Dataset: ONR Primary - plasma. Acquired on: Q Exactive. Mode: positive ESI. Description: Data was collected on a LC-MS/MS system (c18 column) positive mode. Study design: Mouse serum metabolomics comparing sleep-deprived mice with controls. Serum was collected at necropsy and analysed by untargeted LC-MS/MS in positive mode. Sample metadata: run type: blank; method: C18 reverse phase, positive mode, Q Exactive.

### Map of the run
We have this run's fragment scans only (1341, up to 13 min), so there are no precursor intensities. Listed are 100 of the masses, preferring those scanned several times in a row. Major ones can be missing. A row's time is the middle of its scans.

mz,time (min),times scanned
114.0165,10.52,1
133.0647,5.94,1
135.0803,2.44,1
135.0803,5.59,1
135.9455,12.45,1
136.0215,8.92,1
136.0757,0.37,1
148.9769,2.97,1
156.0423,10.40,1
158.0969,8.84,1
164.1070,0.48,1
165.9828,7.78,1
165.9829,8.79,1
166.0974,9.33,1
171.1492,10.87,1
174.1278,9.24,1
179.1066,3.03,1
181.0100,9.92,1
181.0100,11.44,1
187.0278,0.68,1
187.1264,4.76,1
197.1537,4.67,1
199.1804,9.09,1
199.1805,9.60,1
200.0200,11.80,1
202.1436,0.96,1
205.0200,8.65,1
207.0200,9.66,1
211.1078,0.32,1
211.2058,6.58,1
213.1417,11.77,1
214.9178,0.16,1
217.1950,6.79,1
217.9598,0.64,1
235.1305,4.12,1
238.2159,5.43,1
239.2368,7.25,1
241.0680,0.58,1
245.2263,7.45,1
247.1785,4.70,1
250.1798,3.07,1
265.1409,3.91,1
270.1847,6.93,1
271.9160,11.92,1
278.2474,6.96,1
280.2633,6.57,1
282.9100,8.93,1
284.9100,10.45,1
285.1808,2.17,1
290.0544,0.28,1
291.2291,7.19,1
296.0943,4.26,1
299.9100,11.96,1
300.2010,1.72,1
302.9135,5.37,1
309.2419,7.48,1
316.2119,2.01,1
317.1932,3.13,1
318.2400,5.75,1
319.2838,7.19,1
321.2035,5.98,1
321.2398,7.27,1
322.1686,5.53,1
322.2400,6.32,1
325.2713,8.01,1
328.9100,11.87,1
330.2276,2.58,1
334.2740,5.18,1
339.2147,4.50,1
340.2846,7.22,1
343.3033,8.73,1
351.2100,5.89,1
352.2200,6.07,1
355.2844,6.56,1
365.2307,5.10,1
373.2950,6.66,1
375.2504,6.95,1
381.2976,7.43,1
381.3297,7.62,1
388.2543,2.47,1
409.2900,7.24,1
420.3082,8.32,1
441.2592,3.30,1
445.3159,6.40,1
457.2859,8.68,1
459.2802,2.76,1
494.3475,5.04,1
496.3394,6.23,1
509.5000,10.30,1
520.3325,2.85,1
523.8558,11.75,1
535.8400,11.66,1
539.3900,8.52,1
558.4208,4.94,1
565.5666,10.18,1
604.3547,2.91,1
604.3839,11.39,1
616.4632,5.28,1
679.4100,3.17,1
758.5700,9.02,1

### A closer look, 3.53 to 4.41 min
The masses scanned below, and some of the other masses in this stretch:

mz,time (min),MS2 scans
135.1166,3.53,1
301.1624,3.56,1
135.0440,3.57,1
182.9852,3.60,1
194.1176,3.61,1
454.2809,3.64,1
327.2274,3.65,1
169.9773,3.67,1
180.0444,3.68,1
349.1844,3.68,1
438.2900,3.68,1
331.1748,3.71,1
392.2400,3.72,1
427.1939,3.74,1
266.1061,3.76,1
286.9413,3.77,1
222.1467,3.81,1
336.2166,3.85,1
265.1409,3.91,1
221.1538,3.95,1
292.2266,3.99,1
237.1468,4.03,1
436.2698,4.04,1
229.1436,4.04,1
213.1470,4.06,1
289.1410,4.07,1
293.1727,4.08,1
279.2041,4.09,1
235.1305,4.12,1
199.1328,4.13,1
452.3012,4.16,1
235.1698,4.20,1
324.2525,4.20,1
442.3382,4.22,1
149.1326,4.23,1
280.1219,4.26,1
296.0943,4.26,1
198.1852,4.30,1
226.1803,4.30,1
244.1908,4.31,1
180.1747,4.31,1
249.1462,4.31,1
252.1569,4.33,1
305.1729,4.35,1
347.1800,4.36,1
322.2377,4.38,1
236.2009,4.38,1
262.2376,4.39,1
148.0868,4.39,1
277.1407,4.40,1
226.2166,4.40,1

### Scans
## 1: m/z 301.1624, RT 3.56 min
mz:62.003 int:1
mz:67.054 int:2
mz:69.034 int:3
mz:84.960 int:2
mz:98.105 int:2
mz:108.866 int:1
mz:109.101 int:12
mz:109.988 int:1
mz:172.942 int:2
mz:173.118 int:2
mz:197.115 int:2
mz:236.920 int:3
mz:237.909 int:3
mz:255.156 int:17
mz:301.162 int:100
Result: Neutral losses: CH2O2 to 255.156. Small ions: 109.101 C8H13+, 69.034 C4H5O+, 67.054 C5H7+.

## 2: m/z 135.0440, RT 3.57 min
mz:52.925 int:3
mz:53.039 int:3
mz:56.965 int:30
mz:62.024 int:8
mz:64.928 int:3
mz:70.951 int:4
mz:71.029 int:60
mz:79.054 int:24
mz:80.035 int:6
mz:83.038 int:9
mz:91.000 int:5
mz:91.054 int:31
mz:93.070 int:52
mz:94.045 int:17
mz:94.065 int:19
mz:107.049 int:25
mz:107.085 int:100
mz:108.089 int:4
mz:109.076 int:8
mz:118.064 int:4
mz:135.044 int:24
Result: Tentative composition C8H7O2+. Possibly formed in the source. Much of the strong signal is not assigned to this ion.

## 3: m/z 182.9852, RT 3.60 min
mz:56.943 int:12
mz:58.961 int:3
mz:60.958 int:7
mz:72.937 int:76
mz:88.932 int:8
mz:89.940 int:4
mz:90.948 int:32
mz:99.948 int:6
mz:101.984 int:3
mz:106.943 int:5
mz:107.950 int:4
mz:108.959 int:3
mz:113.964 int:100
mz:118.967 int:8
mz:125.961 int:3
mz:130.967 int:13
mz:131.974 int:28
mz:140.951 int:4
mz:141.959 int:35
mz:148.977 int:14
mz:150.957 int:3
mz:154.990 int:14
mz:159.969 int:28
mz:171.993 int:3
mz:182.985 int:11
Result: Reads as inorganic or metal-containing ion.

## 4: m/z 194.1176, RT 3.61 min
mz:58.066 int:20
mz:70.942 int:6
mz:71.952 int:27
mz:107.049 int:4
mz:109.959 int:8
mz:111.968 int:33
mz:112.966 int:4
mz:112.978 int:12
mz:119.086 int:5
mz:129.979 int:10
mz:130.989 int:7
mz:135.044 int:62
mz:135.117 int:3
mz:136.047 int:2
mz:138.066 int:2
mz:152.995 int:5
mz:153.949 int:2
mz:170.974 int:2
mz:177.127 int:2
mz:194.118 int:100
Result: C11H16NO2+; most likely C11H16NO2 as [M]+. No structure assigned.

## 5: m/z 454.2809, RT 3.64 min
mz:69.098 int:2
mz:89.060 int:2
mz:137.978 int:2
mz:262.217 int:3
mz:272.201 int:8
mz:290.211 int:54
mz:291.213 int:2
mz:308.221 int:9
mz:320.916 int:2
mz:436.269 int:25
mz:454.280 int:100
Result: C24H40NO7+; most likely C24H39NO7 as [M+H]+. No structure assigned.
Peak assignments: 454.280 = C24H40NO7+ (precursor); 436.269 = C24H38NO6+ loss of H2O; 308.221 = C18H30NO3+; 290.211 = C18H28NO2+; 272.201 = C18H26NO+; 262.217 = C17H28NO+

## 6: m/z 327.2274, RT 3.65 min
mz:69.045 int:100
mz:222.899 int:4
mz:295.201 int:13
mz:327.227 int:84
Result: Neutral losses: CH4O to 295.201. Candidate ion formulas, none certain: C17H31N2O4+, score 0.72. Assuming C17H31N2O4+: fragment formulas: 295.201 C16H27N2O3+, 69.045 C3H5N2+.

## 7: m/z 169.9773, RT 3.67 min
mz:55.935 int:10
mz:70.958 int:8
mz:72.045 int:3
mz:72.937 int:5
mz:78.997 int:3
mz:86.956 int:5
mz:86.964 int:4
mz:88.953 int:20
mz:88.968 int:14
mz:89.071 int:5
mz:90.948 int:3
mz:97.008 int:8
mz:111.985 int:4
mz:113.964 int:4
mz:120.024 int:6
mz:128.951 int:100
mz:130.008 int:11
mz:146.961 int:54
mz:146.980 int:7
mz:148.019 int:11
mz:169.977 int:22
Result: Reads as inorganic or metal-containing ion.

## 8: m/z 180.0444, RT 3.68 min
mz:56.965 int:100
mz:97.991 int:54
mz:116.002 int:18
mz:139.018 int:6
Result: Reads as calcium adduct ion (CaC6H10N3O+).

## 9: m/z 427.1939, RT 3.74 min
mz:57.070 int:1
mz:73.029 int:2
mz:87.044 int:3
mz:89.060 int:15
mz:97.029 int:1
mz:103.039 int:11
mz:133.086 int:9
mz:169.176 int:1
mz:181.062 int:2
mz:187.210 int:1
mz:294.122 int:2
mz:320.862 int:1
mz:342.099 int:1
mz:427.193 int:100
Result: Tentative composition C19H32NaO9+. This spectrum alone may not be enough to confirm it.
Peak assignments: 427.193 = C19H32NaO9+ (precursor); 133.086 = C6H13O3+; 103.039 = C4H7O3+; 97.029 = C5H5O2+; 89.060 = C4H9O2+; 87.044 = C4H7O2+; 73.029 = C3H5O2+; 57.070 = C4H9+

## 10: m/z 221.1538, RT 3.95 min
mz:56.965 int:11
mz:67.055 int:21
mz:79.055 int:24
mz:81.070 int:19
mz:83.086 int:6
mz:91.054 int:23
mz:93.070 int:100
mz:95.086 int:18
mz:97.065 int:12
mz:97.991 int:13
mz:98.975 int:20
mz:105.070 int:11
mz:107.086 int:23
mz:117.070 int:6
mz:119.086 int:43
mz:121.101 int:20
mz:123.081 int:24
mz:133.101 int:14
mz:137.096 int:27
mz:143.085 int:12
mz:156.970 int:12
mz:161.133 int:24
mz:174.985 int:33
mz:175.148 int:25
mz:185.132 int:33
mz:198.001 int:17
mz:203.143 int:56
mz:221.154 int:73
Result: The ion is C14H21O2+.
Peak assignments: 221.154 = C14H21O2+ (precursor); 203.143 = C14H19O+ loss of H2O; 185.132 = C14H17+ loss of 2 H2O; 175.148 = C13H19+ loss of CH2O2; 161.133 = C12H17+ loss of C2H4O2; 143.085 = C11H11+; 137.096 = C9H13O+ loss of C5H8O; 133.101 = C10H13+ loss of C4H8O2; 123.081 = C8H11O+ loss of C6H10O; 121.101 = C9H13+; 119.086 = C9H11+; 117.070 = C9H9+; 107.086 = C8H11+; 105.070 = C8H9+; 97.065 = C6H9O+; 95.086 = C7H11+; 93.070 = C7H9+; 91.054 = C7H7+; 83.086 = C6H11+; 81.070 = C6H9+; 79.055 = C6H7+; 67.055 = C5H7+

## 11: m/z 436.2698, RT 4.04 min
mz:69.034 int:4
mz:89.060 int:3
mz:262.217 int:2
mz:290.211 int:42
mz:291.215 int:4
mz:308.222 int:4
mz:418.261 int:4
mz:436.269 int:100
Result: The ion is C24H38NO6+.
Peak assignments: 436.269 = C24H38NO6+ (precursor); 418.261 = C24H36NO5+ loss of H2O; 308.222 = C18H30NO3+; 290.211 = C18H28NO2+; 262.217 = C17H28NO+; 69.034 = C4H5O+

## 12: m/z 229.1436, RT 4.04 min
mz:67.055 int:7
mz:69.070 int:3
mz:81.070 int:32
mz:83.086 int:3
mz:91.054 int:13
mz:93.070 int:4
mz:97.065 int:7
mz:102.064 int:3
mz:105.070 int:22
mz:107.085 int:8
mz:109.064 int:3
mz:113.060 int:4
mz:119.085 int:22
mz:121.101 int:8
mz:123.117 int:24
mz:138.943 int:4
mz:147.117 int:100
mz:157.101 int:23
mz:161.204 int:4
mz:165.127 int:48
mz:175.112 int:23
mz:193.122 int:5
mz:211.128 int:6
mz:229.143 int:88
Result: Level 3: C12H20O4 | [M+H]+ | FA 12:2;O2 or isomer.
Peak assignments: 229.143 = C12H21O4+ (precursor); 193.122 = C12H17O2+ loss of 2 H2O; 175.112 = C12H15O+ loss of 3 H2O; 165.127 = C11H17O+ loss of CH2O2 + H2O; 157.101 = C12H13+; 147.117 = C11H15+; 123.117 = C9H15+; 121.101 = C9H13+; 119.085 = C9H11+; 113.060 = C6H9O2+; 109.064 = C7H9O+; 107.085 = C8H11+; 105.070 = C8H9+; 97.065 = C6H9O+; 93.070 = C7H9+; 91.054 = C7H7+; 83.086 = C6H11+; 81.070 = C6H9+; 69.070 = C5H9+; 67.055 = C5H7+

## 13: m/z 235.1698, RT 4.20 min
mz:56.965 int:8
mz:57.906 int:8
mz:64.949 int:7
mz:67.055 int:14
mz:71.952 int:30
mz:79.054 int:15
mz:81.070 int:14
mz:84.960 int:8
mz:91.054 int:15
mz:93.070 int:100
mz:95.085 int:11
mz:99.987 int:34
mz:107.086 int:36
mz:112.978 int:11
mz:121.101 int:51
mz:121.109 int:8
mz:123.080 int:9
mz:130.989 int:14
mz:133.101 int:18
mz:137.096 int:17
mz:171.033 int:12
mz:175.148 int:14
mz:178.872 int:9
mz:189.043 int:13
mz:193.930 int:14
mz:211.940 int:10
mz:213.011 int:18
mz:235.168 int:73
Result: The ion is C15H23O2+.
Peak assignments: 235.168 = C15H23O2+ (precursor); 175.148 = C13H19+ loss of C2H4O2; 137.096 = C9H13O+ loss of C6H10O; 133.101 = C10H13+; 123.080 = C8H11O+; 121.101 = C9H13+; 107.086 = C8H11+; 95.085 = C7H11+; 93.070 = C7H9+; 91.054 = C7H7+; 81.070 = C6H9+; 79.054 = C6H7+; 67.055 = C5H7+

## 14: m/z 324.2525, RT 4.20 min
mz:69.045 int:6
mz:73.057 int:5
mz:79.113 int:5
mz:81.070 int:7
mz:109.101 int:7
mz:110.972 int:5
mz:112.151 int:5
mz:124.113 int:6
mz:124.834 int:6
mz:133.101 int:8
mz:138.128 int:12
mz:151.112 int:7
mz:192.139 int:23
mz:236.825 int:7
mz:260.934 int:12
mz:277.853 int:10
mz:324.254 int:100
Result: The ion is C19H34NO3+.
Structure candidates for C19H30O3 [M+NH4]+, most likely first: CC12CC(O)C3C(CCC4CC(O)CCC43C)C1CCC2=O 11%; not listed 89%
Peak assignments: 324.254 = C19H34NO3+ (precursor); 192.139 = C12H18NO+; 151.112 = C10H15O+; 138.128 = C9H16N+; 133.101 = C10H13+; 124.113 = C8H14N+; 109.101 = C8H13+; 81.070 = C6H9+

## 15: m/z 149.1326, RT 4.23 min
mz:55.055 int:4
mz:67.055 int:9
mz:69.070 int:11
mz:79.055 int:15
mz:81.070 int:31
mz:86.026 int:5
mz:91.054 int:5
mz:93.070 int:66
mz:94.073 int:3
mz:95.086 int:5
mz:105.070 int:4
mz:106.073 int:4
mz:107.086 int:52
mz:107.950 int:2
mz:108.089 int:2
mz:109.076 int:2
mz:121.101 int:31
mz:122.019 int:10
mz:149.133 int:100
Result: The ion is C11H17+.
Peak assignments: 149.133 = C11H17+ (precursor); 121.101 = C9H13+ loss of C2H4; 107.086 = C8H11+ loss of C3H6; 105.070 = C8H9+ loss of C3H8; 95.086 = C7H11+ loss of C4H6; 93.070 = C7H9+ loss of C4H8; 91.054 = C7H7+ loss of C4H10; 81.070 = C6H9+ loss of C5H8; 79.055 = C6H7+ loss of C5H10; 69.070 = C5H9+ loss of C6H8; 67.055 = C5H7+ loss of C6H10; 55.055 = C4H7+ loss of C7H10

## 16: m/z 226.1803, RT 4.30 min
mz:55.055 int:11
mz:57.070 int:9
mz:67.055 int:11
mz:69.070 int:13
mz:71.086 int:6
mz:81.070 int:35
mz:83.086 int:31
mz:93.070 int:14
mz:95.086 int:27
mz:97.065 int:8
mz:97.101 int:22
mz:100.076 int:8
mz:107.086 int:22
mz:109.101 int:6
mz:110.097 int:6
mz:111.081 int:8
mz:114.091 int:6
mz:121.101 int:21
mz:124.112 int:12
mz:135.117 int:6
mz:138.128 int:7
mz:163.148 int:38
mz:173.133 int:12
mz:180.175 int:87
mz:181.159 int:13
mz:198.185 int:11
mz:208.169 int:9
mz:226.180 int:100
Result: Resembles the [M+H-H2O]+ spectrum of FA 13:1;O2 (m/z 227.1642); the precursor differs by +HN -O. Ion formula C13H24NO2+. Most simply O replaced by NH (such as acid to amide), position undetermined. The formula is firmer than the structure.
Peak assignments: 226.180 = C13H24NO2+ (precursor); 181.159 = C12H21O+ loss of CH3NO; 180.175 = C12H22N+ loss of CH2O2; 163.148 = C12H19+ loss of CH5NO2; 138.128 = C9H16N+ loss of C4H8O2; 135.117 = C10H15+ loss of C3H9NO2; 124.112 = C8H14N+; 121.101 = C9H13+; 114.091 = C6H12NO+; 111.081 = C7H11O+; 110.097 = C7H12N+; 109.101 = C8H13+; 107.086 = C8H11+; 100.076 = C5H10NO+; 97.101 = C7H13+; 97.065 = C6H9O+; 95.086 = C7H11+; 93.070 = C7H9+; 83.086 = C6H11+; 81.070 = C6H9+; 71.086 = C5H11+; 69.070 = C5H9+; 67.055 = C5H7+; 57.070 = C4H9+; 55.055 = C4H7+

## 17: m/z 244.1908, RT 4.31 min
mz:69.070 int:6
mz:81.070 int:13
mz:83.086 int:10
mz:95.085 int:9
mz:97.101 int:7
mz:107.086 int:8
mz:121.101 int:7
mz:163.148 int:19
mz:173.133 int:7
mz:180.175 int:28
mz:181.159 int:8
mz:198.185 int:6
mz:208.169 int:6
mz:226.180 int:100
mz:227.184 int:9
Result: C13H26NO3+; most likely C13H25NO3 as [M+H]+. No structure assigned. Class: Fatty Acyls.
Structure candidates for C13H25NO3 [M+H]+, most likely first: 13-amino-13-oxotridecanoic acid, NC(=O)CCCCCCCCCCCC(=O)O (in silico) 21%; not listed 79%
Peak assignments: 226.180 = C13H24NO2+ loss of H2O; 208.169 = C13H22NO+ loss of 2 H2O; 198.185 = C12H24NO+ loss of CH2O2; 181.159 = C12H21O+ loss of CH5NO2; 180.175 = C12H22N+ loss of CH2O2 + H2O; 173.133 = C13H17+; 163.148 = C12H19+; 121.101 = C9H13+; 107.086 = C8H11+; 97.101 = C7H13+; 95.085 = C7H11+; 83.086 = C6H11+; 81.070 = C6H9+; 69.070 = C5H9+

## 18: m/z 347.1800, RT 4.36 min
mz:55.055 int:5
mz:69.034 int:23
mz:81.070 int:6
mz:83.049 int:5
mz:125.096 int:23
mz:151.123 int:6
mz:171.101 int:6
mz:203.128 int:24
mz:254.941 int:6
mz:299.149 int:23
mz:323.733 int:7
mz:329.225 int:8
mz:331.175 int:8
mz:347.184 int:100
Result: Small ions: 151.123 C9H15N2+, 125.096 C8H13O+, 83.049 C5H7O+, 81.070 C6H9+, 69.034 C4H5O+, 55.055 C4H7+. Candidate ion formulas, none certain: C15H27N2O7+, score 0.18.

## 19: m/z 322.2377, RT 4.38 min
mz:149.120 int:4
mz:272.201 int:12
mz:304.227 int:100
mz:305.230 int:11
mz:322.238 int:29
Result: C19H32NO3+; most likely C19H31NO3 as [M+H]+. No structure assigned.
Peak assignments: 322.238 = C19H32NO3+ (precursor); 304.227 = C19H30NO2+ loss of H2O; 272.201 = C18H26NO+

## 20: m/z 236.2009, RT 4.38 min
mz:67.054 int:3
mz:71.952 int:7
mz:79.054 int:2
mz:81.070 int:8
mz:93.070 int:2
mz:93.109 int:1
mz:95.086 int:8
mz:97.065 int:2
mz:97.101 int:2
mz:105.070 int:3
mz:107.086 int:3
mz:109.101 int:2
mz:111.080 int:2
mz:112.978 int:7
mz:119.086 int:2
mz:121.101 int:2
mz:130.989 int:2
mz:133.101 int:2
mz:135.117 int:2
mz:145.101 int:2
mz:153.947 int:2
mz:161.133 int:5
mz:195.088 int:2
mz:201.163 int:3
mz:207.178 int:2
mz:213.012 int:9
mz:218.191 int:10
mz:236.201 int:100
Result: The ion is C15H26NO+.
Peak assignments: 236.201 = C15H26NO+ (precursor); 218.191 = C15H24N+ loss of H2O; 201.163 = C15H21+ loss of H2O + NH3; 161.133 = C12H17+ loss of C3H9NO; 135.117 = C10H15+; 133.101 = C10H13+; 121.101 = C9H13+; 119.086 = C9H11+; 111.080 = C7H11O+; 109.101 = C8H13+; 107.086 = C8H11+; 105.070 = C8H9+; 97.101 = C7H13+; 97.065 = C6H9O+; 95.086 = C7H11+; 93.070 = C7H9+; 81.070 = C6H9+; 79.054 = C6H7+; 67.054 = C5H7+

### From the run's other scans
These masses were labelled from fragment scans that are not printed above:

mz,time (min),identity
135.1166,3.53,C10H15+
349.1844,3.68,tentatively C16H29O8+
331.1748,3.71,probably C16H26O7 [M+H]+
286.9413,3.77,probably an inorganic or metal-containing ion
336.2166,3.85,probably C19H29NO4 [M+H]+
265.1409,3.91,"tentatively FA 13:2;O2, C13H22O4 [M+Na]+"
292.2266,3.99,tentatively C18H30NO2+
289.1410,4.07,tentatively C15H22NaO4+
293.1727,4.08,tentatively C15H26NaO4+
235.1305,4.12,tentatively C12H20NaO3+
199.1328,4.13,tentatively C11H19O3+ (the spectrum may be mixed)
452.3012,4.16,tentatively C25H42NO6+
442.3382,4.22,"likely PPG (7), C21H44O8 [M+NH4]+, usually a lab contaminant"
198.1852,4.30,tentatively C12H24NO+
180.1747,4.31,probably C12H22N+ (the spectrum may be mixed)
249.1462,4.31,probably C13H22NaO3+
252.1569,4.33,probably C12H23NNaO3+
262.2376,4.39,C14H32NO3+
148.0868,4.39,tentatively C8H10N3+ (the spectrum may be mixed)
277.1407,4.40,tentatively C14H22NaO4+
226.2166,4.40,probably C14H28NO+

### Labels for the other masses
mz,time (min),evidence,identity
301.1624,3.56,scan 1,unassigned
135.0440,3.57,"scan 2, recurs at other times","tentatively C8H7O2+ (the spectrum may be mixed) (perhaps background, or a peak's tail)"
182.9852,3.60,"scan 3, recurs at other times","probably an inorganic or metal-containing ion (perhaps background, or a peak's tail)"
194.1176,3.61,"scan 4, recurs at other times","probably C11H16NO2 [M]+ (perhaps background, or a peak's tail)"
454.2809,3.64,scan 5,probably C24H39NO7 [M+H]+
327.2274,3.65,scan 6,unassigned
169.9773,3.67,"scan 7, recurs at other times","probably an inorganic or metal-containing ion (perhaps background, or a peak's tail)"
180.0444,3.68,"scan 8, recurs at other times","probably a calcium adduct ion (perhaps background, or a peak's tail)"
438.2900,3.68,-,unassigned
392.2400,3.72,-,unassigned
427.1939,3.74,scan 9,tentatively C19H32NaO9+
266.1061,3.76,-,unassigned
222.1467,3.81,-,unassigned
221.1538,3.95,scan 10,C14H21O2+
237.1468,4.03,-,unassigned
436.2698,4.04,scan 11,C24H38NO6+
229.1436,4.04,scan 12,"tentatively FA 12:2;O2 or an isomer, C12H20O4 [M+H]+"
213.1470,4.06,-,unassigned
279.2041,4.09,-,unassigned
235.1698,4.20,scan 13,C15H23O2+
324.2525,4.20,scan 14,C19H34NO3+
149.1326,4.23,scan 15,C11H17+
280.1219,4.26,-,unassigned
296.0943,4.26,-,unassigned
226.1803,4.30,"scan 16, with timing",probably [M+H-H2O]+ of the molecule that gives 244.1908 (C13H25NO3)
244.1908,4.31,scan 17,probably C13H25NO3 [M+H]+
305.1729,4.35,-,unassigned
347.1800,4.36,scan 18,unassigned
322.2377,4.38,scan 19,probably C19H31NO3 [M+H]+
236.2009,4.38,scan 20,C15H26NO+

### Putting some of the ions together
- At 4.31 min, 2 masses probably come from one molecule, C13H25NO3: 244.1908 [M+H]+ and 226.1803 [M+H-H2O]+.